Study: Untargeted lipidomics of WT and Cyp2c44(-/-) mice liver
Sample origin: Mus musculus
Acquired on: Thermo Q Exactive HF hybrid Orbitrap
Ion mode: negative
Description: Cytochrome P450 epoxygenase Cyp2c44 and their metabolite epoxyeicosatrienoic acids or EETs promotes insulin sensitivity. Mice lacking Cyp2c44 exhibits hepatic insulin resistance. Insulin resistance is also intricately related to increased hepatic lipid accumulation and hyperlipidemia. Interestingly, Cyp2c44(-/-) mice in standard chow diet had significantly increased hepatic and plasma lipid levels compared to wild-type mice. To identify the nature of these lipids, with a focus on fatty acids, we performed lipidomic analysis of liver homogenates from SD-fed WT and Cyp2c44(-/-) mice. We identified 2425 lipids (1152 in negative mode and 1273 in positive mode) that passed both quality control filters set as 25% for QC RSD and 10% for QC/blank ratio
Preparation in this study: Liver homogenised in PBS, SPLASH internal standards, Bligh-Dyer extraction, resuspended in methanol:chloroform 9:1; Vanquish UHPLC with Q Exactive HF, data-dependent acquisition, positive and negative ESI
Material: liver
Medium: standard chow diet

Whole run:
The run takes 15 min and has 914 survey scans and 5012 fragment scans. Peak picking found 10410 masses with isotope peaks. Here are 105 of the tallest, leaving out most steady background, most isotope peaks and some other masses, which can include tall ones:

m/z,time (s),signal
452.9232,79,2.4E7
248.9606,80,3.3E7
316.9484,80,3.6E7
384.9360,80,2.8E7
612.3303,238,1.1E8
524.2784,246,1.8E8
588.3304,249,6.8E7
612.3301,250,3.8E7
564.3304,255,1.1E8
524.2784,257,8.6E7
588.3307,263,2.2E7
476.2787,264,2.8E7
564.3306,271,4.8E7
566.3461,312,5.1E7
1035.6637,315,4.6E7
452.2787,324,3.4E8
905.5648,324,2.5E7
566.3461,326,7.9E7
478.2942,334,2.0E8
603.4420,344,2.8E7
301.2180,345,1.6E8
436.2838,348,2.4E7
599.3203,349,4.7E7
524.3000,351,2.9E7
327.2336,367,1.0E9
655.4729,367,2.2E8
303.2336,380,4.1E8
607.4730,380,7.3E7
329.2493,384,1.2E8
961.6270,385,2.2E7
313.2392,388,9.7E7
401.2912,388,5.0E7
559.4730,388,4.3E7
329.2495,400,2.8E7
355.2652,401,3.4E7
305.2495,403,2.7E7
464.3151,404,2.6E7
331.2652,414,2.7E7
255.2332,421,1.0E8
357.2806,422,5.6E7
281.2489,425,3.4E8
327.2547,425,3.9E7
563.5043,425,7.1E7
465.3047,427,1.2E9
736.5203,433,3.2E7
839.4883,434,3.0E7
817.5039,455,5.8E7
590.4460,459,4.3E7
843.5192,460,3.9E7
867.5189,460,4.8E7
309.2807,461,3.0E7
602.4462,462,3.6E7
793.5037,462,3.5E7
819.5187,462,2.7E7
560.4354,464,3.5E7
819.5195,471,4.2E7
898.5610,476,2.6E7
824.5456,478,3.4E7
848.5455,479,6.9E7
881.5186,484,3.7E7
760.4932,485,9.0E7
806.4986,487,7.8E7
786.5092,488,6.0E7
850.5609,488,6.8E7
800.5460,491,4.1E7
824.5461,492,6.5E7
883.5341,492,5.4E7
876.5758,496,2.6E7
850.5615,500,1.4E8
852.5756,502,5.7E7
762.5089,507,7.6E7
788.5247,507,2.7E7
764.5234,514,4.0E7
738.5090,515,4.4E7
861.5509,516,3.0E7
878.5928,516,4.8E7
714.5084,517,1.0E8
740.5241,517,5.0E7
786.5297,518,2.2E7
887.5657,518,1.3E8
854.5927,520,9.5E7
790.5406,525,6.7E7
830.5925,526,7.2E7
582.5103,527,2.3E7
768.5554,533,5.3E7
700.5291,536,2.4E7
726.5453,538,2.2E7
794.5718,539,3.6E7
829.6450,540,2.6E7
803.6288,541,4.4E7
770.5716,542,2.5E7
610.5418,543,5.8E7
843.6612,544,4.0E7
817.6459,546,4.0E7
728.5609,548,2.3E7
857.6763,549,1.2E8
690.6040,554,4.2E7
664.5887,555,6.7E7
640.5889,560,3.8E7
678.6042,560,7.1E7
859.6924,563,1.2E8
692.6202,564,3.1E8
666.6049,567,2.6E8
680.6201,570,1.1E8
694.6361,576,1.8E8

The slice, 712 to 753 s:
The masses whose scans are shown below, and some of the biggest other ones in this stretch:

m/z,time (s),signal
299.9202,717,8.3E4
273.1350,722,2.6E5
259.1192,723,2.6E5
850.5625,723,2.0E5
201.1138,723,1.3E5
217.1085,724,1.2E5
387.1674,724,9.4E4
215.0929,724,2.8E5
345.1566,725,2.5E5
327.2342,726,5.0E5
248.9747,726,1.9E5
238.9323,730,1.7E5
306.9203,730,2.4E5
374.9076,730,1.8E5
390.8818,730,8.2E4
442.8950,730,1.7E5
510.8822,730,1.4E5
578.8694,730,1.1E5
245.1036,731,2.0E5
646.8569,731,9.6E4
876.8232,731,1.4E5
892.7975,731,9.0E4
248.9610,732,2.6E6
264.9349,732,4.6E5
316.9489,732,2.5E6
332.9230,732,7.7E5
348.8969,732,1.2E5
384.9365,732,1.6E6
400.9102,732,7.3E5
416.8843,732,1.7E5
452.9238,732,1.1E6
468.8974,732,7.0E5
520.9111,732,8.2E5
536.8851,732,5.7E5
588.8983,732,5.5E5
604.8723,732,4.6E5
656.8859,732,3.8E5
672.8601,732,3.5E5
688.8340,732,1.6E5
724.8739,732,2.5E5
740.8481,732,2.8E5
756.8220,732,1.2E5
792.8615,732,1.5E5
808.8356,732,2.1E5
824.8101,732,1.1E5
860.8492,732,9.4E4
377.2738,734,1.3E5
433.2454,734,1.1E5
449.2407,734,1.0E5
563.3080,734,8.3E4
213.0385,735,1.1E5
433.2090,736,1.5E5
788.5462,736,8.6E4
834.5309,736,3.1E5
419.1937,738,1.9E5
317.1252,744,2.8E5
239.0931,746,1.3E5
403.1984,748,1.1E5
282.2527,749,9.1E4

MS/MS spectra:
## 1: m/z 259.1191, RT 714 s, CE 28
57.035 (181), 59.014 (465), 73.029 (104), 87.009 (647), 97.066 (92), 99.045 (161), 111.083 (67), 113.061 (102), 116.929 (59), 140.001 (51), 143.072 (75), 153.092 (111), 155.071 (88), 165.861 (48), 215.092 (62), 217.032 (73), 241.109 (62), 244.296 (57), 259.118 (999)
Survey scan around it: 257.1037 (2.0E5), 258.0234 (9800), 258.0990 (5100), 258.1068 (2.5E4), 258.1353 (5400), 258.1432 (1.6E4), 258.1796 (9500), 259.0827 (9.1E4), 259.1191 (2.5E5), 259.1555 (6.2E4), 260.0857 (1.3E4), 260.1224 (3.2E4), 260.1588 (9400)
Ion formula C12H19O6-; adduct and structure open.
Assigned peaks:
  259.118 C12H19O6- (precursor)
  241.109 C12H17O5- loss of H2O
  155.071 C8H11O3-
  153.092 C9H13O2-
  143.072 C7H11O3-
  113.061 C6H9O2-
  111.083 C7H11O-
  99.045 C5H7O2-
  97.066 C6H9O-
  87.009 C3H3O3-
  73.029 C3H5O2-
  59.014 C2H3O2-
  57.035 C3H5O-

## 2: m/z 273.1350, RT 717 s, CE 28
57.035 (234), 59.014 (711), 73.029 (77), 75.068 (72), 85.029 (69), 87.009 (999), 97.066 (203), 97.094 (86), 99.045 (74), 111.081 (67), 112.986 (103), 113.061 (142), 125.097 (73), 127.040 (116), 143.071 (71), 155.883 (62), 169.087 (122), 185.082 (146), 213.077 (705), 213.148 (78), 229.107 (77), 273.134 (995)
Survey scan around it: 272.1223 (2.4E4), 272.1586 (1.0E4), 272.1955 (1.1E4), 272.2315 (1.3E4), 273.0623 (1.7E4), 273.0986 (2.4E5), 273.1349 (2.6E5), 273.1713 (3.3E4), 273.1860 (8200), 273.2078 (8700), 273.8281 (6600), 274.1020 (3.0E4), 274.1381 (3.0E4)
Ion formula C13H21O6-; adduct and structure open.
Assigned peaks:
  273.134 C13H21O6- (precursor)
  213.077 C10H13O5- loss of C3H8O
  185.082 C9H13O4- loss of C4H8O2
  169.087 C9H13O3-
  143.071 C7H11O3-
  127.040 C6H7O3-
  125.097 C8H13O-
  113.061 C6H9O2-
  111.081 C7H11O-
  99.045 C5H7O2-
  97.066 C6H9O-
  87.009 C3H3O3-
  85.029 C4H5O2-
  73.029 C3H5O2-
  59.014 C2H3O2-
  57.035 C3H5O-

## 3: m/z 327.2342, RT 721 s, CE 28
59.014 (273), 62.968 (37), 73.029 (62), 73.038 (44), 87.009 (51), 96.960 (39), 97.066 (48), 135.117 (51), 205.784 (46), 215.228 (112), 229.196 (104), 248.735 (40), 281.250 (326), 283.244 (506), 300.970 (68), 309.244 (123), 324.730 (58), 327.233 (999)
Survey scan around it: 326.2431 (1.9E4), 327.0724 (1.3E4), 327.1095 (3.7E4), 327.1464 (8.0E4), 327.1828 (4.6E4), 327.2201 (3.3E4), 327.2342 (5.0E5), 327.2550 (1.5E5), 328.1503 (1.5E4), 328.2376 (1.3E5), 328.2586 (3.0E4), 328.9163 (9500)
Ion formula C22H31O2-; adduct and structure open. Likely class: Fatty Acyls. Possibly formed in the source.
Assigned peaks:
  327.233 C22H31O2- (precursor)
  283.244 C21H31- loss of CO2
  229.196 C17H25- loss of C5H6O2
  135.117 C10H15-
  97.066 C6H9O-
  73.029 C3H5O2-
  59.014 C2H3O2-

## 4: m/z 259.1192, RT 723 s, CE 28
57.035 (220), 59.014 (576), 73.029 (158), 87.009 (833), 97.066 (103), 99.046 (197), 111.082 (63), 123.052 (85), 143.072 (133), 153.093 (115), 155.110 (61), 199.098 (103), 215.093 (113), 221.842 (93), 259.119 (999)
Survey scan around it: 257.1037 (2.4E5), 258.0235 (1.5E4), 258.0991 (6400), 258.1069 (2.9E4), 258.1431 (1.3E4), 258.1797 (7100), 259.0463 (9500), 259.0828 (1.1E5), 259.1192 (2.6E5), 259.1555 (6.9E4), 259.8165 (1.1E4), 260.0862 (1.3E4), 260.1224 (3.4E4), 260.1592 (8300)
Ion formula C12H19O6-; adduct and structure open.
Assigned peaks:
  259.119 C12H19O6- (precursor)
  215.093 C10H15O5- loss of C2H4O
  199.098 C10H15O4- loss of C2H4O2
  153.093 C9H13O2-
  143.072 C7H11O3-
  111.082 C7H11O-
  99.046 C5H7O2-
  97.066 C6H9O-
  87.009 C3H3O3-
  73.029 C3H5O2-
  59.014 C2H3O2-
  57.035 C3H5O-

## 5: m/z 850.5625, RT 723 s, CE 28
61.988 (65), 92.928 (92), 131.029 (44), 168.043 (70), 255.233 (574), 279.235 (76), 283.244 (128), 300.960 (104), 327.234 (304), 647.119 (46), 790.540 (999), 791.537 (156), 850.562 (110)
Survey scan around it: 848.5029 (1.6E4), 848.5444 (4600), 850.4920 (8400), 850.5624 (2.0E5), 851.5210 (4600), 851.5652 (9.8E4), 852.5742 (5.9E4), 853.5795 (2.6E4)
The fragments point to phosphatidylcholine: PC 16:0_22:6, C46H80NO8P, [M+HCOO]-.
Assigned peaks:
  850.562 C47H81NO10P- (precursor)
  790.540 C45H77NO8P- loss of C2H4O2
  327.234 C22H31O2-
  283.244 C21H31-
  255.233 C16H31O2-
  168.043 C4H11NO4P-

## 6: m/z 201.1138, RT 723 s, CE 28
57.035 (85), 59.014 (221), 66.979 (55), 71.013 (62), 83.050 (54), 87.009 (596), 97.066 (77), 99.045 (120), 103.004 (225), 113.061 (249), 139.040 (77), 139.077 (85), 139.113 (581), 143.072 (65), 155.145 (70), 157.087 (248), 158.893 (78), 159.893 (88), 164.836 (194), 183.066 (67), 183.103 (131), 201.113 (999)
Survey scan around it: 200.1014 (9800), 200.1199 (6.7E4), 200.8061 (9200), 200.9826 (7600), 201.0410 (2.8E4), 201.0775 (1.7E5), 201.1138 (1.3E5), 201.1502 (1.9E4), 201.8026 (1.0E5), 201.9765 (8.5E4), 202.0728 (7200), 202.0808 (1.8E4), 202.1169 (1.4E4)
Ion formula C10H17O4-; adduct and structure open.
Assigned peaks:
  201.113 C10H17O4- (precursor)
  183.103 C10H15O3- loss of H2O
  157.087 C8H13O3- loss of C2H4O
  143.072 C7H11O3- loss of C3H6O
  139.113 C9H15O- loss of CH2O3
  139.077 C8H11O2- loss of C2H6O2
  139.040 C7H7O3-
  113.061 C6H9O2- loss of C4H8O2
  103.004 C3H3O4- loss of C7H14
  99.045 C5H7O2-
  97.066 C6H9O-
  87.009 C3H3O3-
  83.050 C5H7O-
  59.014 C2H3O2-
  57.035 C3H5O-

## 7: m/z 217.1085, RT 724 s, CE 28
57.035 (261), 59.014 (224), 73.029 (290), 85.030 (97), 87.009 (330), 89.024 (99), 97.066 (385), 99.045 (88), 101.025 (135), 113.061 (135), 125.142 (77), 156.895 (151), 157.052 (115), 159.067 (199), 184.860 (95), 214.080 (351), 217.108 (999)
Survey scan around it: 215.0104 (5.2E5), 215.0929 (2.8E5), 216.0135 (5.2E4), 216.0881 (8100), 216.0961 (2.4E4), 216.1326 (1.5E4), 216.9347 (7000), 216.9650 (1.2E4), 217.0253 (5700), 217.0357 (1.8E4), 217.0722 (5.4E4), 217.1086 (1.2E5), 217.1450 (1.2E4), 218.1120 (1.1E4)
Ion formula C10H17O5-; adduct and structure open.
Assigned peaks:
  217.108 C10H17O5- (precursor)
  159.067 C7H11O4- loss of C3H6O
  157.052 C7H9O4- loss of C3H8O
  113.061 C6H9O2-
  101.025 C4H5O3-
  99.045 C5H7O2-
  97.066 C6H9O-
  89.024 C3H5O3-
  87.009 C3H3O3-
  85.030 C4H5O2-
  73.029 C3H5O2-
  59.014 C2H3O2-
  57.035 C3H5O-

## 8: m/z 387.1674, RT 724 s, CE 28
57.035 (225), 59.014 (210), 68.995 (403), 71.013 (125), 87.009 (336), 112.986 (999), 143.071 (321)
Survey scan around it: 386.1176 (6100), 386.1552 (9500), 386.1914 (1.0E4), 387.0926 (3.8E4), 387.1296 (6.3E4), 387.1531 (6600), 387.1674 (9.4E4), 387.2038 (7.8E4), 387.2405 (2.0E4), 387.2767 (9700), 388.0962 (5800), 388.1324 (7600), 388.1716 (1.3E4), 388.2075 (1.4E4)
By mass alone: 143.071 C7H11O3-, 87.009 C3H3O3-, 71.013 C3H3O2-, 59.014 C2H3O2-, 57.035 C3H5O-. The spectrum may be mixed.

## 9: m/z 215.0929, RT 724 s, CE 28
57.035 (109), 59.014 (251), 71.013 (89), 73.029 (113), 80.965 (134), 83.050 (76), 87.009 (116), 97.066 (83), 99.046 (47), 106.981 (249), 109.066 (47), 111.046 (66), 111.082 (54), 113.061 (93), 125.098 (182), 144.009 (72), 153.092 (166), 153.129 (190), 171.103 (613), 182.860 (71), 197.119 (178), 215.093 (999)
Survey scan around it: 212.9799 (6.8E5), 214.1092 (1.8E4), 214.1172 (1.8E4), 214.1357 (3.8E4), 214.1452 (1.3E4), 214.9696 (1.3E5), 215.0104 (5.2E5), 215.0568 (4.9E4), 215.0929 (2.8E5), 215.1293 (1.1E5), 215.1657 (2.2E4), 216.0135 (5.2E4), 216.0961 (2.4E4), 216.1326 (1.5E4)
Ion formula C10H15O5-; adduct and structure open.
Assigned peaks:
  215.093 C10H15O5- (precursor)
  171.103 C9H15O3- loss of CO2
  153.092 C9H13O2- loss of CH2O3
  125.098 C8H13O- loss of C2H2O4
  113.061 C6H9O2-
  111.082 C7H11O-
  111.046 C6H7O2-
  109.066 C7H9O-
  99.046 C5H7O2-
  97.066 C6H9O-
  87.009 C3H3O3-
  83.050 C5H7O-
  73.029 C3H5O2-
  71.013 C3H3O2-
  59.014 C2H3O2-
  57.035 C3H5O-

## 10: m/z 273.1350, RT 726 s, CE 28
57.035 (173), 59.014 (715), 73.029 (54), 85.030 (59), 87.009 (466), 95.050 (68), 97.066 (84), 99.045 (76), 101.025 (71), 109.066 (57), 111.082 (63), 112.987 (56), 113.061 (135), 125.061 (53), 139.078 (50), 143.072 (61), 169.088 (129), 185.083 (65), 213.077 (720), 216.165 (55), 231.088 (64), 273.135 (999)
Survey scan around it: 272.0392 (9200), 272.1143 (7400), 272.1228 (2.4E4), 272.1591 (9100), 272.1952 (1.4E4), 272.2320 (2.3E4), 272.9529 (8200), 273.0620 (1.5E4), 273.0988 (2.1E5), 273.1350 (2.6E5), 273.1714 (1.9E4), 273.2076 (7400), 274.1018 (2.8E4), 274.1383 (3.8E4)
Ion formula C13H21O6-; adduct and structure open.
Assigned peaks:
  273.135 C13H21O6- (precursor)
  231.088 C10H15O6- loss of C3H6
  213.077 C10H13O5- loss of C3H8O
  169.088 C9H13O3-
  143.072 C7H11O3-
  125.061 C7H9O2-
  113.061 C6H9O2-
  111.082 C7H11O-
  109.066 C7H9O-
  101.025 C4H5O3-
  99.045 C5H7O2-
  97.066 C6H9O-
  95.050 C6H7O-
  87.009 C3H3O3-
  85.030 C4H5O2-
  73.029 C3H5O2-
  59.014 C2H3O2-
  57.035 C3H5O-

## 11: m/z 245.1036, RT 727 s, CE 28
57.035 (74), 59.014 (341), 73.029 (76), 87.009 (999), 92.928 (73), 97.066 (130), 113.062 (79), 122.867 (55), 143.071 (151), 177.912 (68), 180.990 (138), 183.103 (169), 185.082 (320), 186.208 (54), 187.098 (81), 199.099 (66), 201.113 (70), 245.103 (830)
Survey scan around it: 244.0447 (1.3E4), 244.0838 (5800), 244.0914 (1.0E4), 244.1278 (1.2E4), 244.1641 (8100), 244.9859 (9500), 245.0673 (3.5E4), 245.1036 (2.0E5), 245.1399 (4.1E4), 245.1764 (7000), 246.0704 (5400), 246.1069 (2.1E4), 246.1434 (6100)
Ion formula C11H17O6-; adduct and structure open.
Assigned peaks:
  245.103 C11H17O6- (precursor)
  201.113 C10H17O4- loss of CO2
  187.098 C9H15O4- loss of C2H2O2
  185.082 C9H13O4- loss of C2H4O2
  183.103 C10H15O3- loss of CH2O3
  143.071 C7H11O3-
  113.062 C6H9O2-
  97.066 C6H9O-
  87.009 C3H3O3-
  73.029 C3H5O2-
  59.014 C2H3O2-
  57.035 C3H5O-

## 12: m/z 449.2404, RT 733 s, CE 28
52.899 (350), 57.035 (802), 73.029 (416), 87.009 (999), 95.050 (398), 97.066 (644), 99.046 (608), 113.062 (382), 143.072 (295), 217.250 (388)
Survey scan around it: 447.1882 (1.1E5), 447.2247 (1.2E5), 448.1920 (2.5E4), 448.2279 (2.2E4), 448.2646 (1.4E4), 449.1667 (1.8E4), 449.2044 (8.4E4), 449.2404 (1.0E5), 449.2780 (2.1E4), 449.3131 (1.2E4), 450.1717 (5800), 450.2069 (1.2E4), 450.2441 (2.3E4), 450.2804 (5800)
Ion formula probably C21H37O10-. Another ion of the same compound would help confirm this. The spectrum may be mixed.
Assigned peaks:
  143.072 C7H11O3-
  113.062 C6H9O2-
  99.046 C5H7O2-
  97.066 C6H9O-
  95.050 C6H7O-
  87.009 C3H3O3-
  73.029 C3H5O2-
  57.035 C3H5O-

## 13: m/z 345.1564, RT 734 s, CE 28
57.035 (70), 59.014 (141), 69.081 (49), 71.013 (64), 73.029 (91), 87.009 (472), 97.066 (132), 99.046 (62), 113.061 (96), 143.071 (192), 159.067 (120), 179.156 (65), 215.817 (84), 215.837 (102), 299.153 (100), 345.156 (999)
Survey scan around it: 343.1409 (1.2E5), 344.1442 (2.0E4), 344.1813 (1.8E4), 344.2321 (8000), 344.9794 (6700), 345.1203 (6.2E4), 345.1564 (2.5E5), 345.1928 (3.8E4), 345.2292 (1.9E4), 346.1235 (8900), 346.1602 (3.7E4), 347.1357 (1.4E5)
Ion formula C16H25O8-; adduct and structure open.
Assigned peaks:
  345.156 C16H25O8- (precursor)
  159.067 C7H11O4-
  143.071 C7H11O3-
  113.061 C6H9O2-
  99.046 C5H7O2-
  97.066 C6H9O-
  87.009 C3H3O3-
  73.029 C3H5O2-
  71.013 C3H3O2-
  59.014 C2H3O2-
  57.035 C3H5O-

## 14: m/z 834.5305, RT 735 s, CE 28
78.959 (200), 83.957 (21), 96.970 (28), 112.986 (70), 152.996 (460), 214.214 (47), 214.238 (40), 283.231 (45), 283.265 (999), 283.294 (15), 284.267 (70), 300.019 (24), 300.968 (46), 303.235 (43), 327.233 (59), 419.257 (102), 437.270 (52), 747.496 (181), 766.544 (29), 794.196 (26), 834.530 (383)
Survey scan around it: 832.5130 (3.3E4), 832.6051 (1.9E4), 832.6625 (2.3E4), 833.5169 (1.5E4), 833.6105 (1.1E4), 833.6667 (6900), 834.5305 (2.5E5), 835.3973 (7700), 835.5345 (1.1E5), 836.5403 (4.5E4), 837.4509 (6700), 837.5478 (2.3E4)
Lipid: PS 18:0_22:6 (C46H78NO10P, [M-H]-).
Assigned peaks:
  834.530 C46H77NO10P- (precursor)
  747.496 C43H72O8P- loss of C3H5NO2
  437.270 C28H37O4-
  419.257 C21H40O6P-
  327.233 C22H31O2-
  303.235 C20H31O2-
  283.265 C18H35O2-
  152.996 C3H6O5P-
  78.959 O3P-

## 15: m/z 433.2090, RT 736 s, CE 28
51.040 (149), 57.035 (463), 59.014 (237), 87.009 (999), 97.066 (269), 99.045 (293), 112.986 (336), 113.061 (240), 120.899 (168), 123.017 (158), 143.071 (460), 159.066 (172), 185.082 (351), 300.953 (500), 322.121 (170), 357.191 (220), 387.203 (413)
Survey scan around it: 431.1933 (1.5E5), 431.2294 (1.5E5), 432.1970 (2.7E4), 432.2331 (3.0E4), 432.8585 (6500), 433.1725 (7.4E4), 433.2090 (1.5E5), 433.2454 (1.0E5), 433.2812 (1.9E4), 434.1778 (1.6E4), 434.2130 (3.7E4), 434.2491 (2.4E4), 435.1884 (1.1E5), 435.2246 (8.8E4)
Ion formula C20H33O10-; adduct and structure open.
Assigned peaks:
  387.203 C19H31O8- loss of CH2O2
  357.191 C18H29O7- loss of C2H4O3
  185.082 C9H13O4-
  159.066 C7H11O4-
  143.071 C7H11O3-
  113.061 C6H9O2-
  99.045 C5H7O2-
  97.066 C6H9O-
  87.009 C3H3O3-
  59.014 C2H3O2-
  57.035 C3H5O-

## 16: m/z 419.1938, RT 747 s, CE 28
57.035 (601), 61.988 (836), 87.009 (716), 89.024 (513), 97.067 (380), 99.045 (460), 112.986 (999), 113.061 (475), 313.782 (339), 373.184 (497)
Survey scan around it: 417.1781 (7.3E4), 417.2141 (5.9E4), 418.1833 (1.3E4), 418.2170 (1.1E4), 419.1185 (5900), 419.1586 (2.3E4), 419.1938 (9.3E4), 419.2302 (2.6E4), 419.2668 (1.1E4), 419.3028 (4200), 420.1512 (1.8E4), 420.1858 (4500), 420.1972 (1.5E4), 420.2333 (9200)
Likely magnesium adduct ion: MgC18H34NO6Cl-.

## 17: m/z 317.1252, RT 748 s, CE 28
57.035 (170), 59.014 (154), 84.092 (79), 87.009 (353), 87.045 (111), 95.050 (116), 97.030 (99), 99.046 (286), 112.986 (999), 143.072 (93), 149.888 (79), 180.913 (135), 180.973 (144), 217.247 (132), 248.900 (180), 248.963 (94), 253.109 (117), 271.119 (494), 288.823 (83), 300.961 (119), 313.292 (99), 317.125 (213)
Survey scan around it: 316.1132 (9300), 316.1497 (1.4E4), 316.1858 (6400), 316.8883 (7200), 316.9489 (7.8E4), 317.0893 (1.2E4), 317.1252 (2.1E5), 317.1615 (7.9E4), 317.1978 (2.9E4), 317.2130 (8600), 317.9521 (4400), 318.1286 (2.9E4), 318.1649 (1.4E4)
Ion formula C14H21O8-; adduct and structure open. Another ion of the same compound would help confirm this. The spectrum may be mixed.
Assigned peaks:
  317.125 C14H21O8- (precursor)
  271.119 C13H19O6- loss of CH2O2
  253.109 C13H17O5- loss of CH2O2 + H2O
  143.072 C7H11O3-
  99.046 C5H7O2-
  97.030 C5H5O2-
  95.050 C6H7O-
  87.045 C4H7O2-
  87.009 C3H3O3-
  59.014 C2H3O2-
  57.035 C3H5O-

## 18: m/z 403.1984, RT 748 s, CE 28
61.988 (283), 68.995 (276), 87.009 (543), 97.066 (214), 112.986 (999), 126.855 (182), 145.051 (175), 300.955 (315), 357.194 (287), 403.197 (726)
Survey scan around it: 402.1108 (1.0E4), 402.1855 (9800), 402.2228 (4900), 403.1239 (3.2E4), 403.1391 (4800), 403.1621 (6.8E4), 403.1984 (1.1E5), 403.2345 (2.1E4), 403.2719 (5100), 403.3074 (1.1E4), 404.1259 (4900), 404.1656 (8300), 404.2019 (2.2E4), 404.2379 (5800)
By mass alone: 97.066 C6H9O-, 87.009 C3H3O3-. The spectrum may be mixed.

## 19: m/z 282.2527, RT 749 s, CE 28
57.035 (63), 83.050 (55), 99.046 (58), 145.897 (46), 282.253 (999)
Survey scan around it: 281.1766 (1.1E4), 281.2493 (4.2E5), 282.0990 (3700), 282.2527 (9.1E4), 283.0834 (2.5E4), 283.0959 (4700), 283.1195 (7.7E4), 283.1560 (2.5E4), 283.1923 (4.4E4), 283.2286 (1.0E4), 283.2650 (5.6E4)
A weak lead: FA 18:1, C18H34O2, [M-H]-. What was isolated is the M+1 isotope of that ion.

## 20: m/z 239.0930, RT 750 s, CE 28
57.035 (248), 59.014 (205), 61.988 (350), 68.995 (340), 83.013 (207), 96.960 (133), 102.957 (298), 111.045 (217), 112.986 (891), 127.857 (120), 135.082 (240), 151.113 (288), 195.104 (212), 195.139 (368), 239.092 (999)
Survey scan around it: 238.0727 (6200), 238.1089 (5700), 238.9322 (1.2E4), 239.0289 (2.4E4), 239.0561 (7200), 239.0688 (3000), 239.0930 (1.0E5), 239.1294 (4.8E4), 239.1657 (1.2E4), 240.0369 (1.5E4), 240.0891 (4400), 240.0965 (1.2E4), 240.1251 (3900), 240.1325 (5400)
Ion formula C12H15O5-; adduct and structure open. A better scan would help confirm this. The spectrum may be mixed.

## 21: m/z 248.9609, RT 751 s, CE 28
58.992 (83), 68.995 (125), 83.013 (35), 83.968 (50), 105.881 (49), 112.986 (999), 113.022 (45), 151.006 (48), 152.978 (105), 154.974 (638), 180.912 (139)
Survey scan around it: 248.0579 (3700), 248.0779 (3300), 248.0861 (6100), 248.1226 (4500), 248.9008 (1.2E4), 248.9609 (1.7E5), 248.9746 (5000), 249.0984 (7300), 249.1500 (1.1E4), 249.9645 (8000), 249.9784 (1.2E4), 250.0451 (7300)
Reads as inorganic or metal-containing ion.

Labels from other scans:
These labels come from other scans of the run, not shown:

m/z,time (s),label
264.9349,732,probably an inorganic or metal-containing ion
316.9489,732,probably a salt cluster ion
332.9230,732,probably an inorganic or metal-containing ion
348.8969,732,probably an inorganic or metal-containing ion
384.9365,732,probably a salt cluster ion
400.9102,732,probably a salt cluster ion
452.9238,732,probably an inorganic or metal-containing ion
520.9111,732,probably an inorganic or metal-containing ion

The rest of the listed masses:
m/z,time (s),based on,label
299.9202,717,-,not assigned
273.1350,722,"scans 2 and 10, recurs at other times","C13H21O6- (perhaps background, or a peak's tail)"
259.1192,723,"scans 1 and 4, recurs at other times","C12H19O6- (perhaps background, or a peak's tail)"
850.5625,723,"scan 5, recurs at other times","PC 16:0_22:6, C46H80NO8P [M+HCOO]- (perhaps background, or a peak's tail)"
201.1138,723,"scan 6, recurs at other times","C10H17O4- (perhaps background, or a peak's tail)"
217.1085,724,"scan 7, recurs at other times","C10H17O5- (perhaps background, or a peak's tail)"
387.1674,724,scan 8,not assigned
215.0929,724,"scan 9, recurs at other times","C10H15O5- (perhaps background, or a peak's tail)"
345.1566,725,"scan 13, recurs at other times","C16H25O8- (perhaps background, or a peak's tail)"
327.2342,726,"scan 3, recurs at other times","C22H31O2- (perhaps background, or a peak's tail)"
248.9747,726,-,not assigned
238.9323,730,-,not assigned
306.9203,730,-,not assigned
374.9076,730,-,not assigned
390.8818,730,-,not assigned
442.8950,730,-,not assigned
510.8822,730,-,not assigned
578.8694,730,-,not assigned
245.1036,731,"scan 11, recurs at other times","C11H17O6- (perhaps background, or a peak's tail)"
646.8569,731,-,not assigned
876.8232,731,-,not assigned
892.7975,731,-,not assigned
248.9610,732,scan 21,probably an inorganic or metal-containing ion
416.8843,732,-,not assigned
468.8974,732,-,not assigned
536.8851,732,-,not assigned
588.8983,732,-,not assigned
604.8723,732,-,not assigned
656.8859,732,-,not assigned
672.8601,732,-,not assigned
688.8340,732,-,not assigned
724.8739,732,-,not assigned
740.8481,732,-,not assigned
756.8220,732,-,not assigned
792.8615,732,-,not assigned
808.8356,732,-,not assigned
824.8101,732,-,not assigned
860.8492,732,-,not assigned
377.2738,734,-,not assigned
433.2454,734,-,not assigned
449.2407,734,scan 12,tentatively C21H37O10- (the spectrum may be mixed)
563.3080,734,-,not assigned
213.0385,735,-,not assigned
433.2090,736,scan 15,C20H33O10-
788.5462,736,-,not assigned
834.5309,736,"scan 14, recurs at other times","PS 18:0_22:6, C46H78NO10P [M-H]- (perhaps background, or a peak's tail)"
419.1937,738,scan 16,probably a magnesium adduct ion
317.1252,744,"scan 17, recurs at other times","probably C14H21O8- (the spectrum may be mixed) (perhaps background, or a peak's tail)"
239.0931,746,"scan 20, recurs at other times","probably C12H15O5- (the spectrum may be mixed) (perhaps background, or a peak's tail)"
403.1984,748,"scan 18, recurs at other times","not assigned (perhaps background, or a peak's tail)"
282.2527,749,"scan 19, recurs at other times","perhaps an isotope peak of C18H33O2- (perhaps background, or a peak's tail)"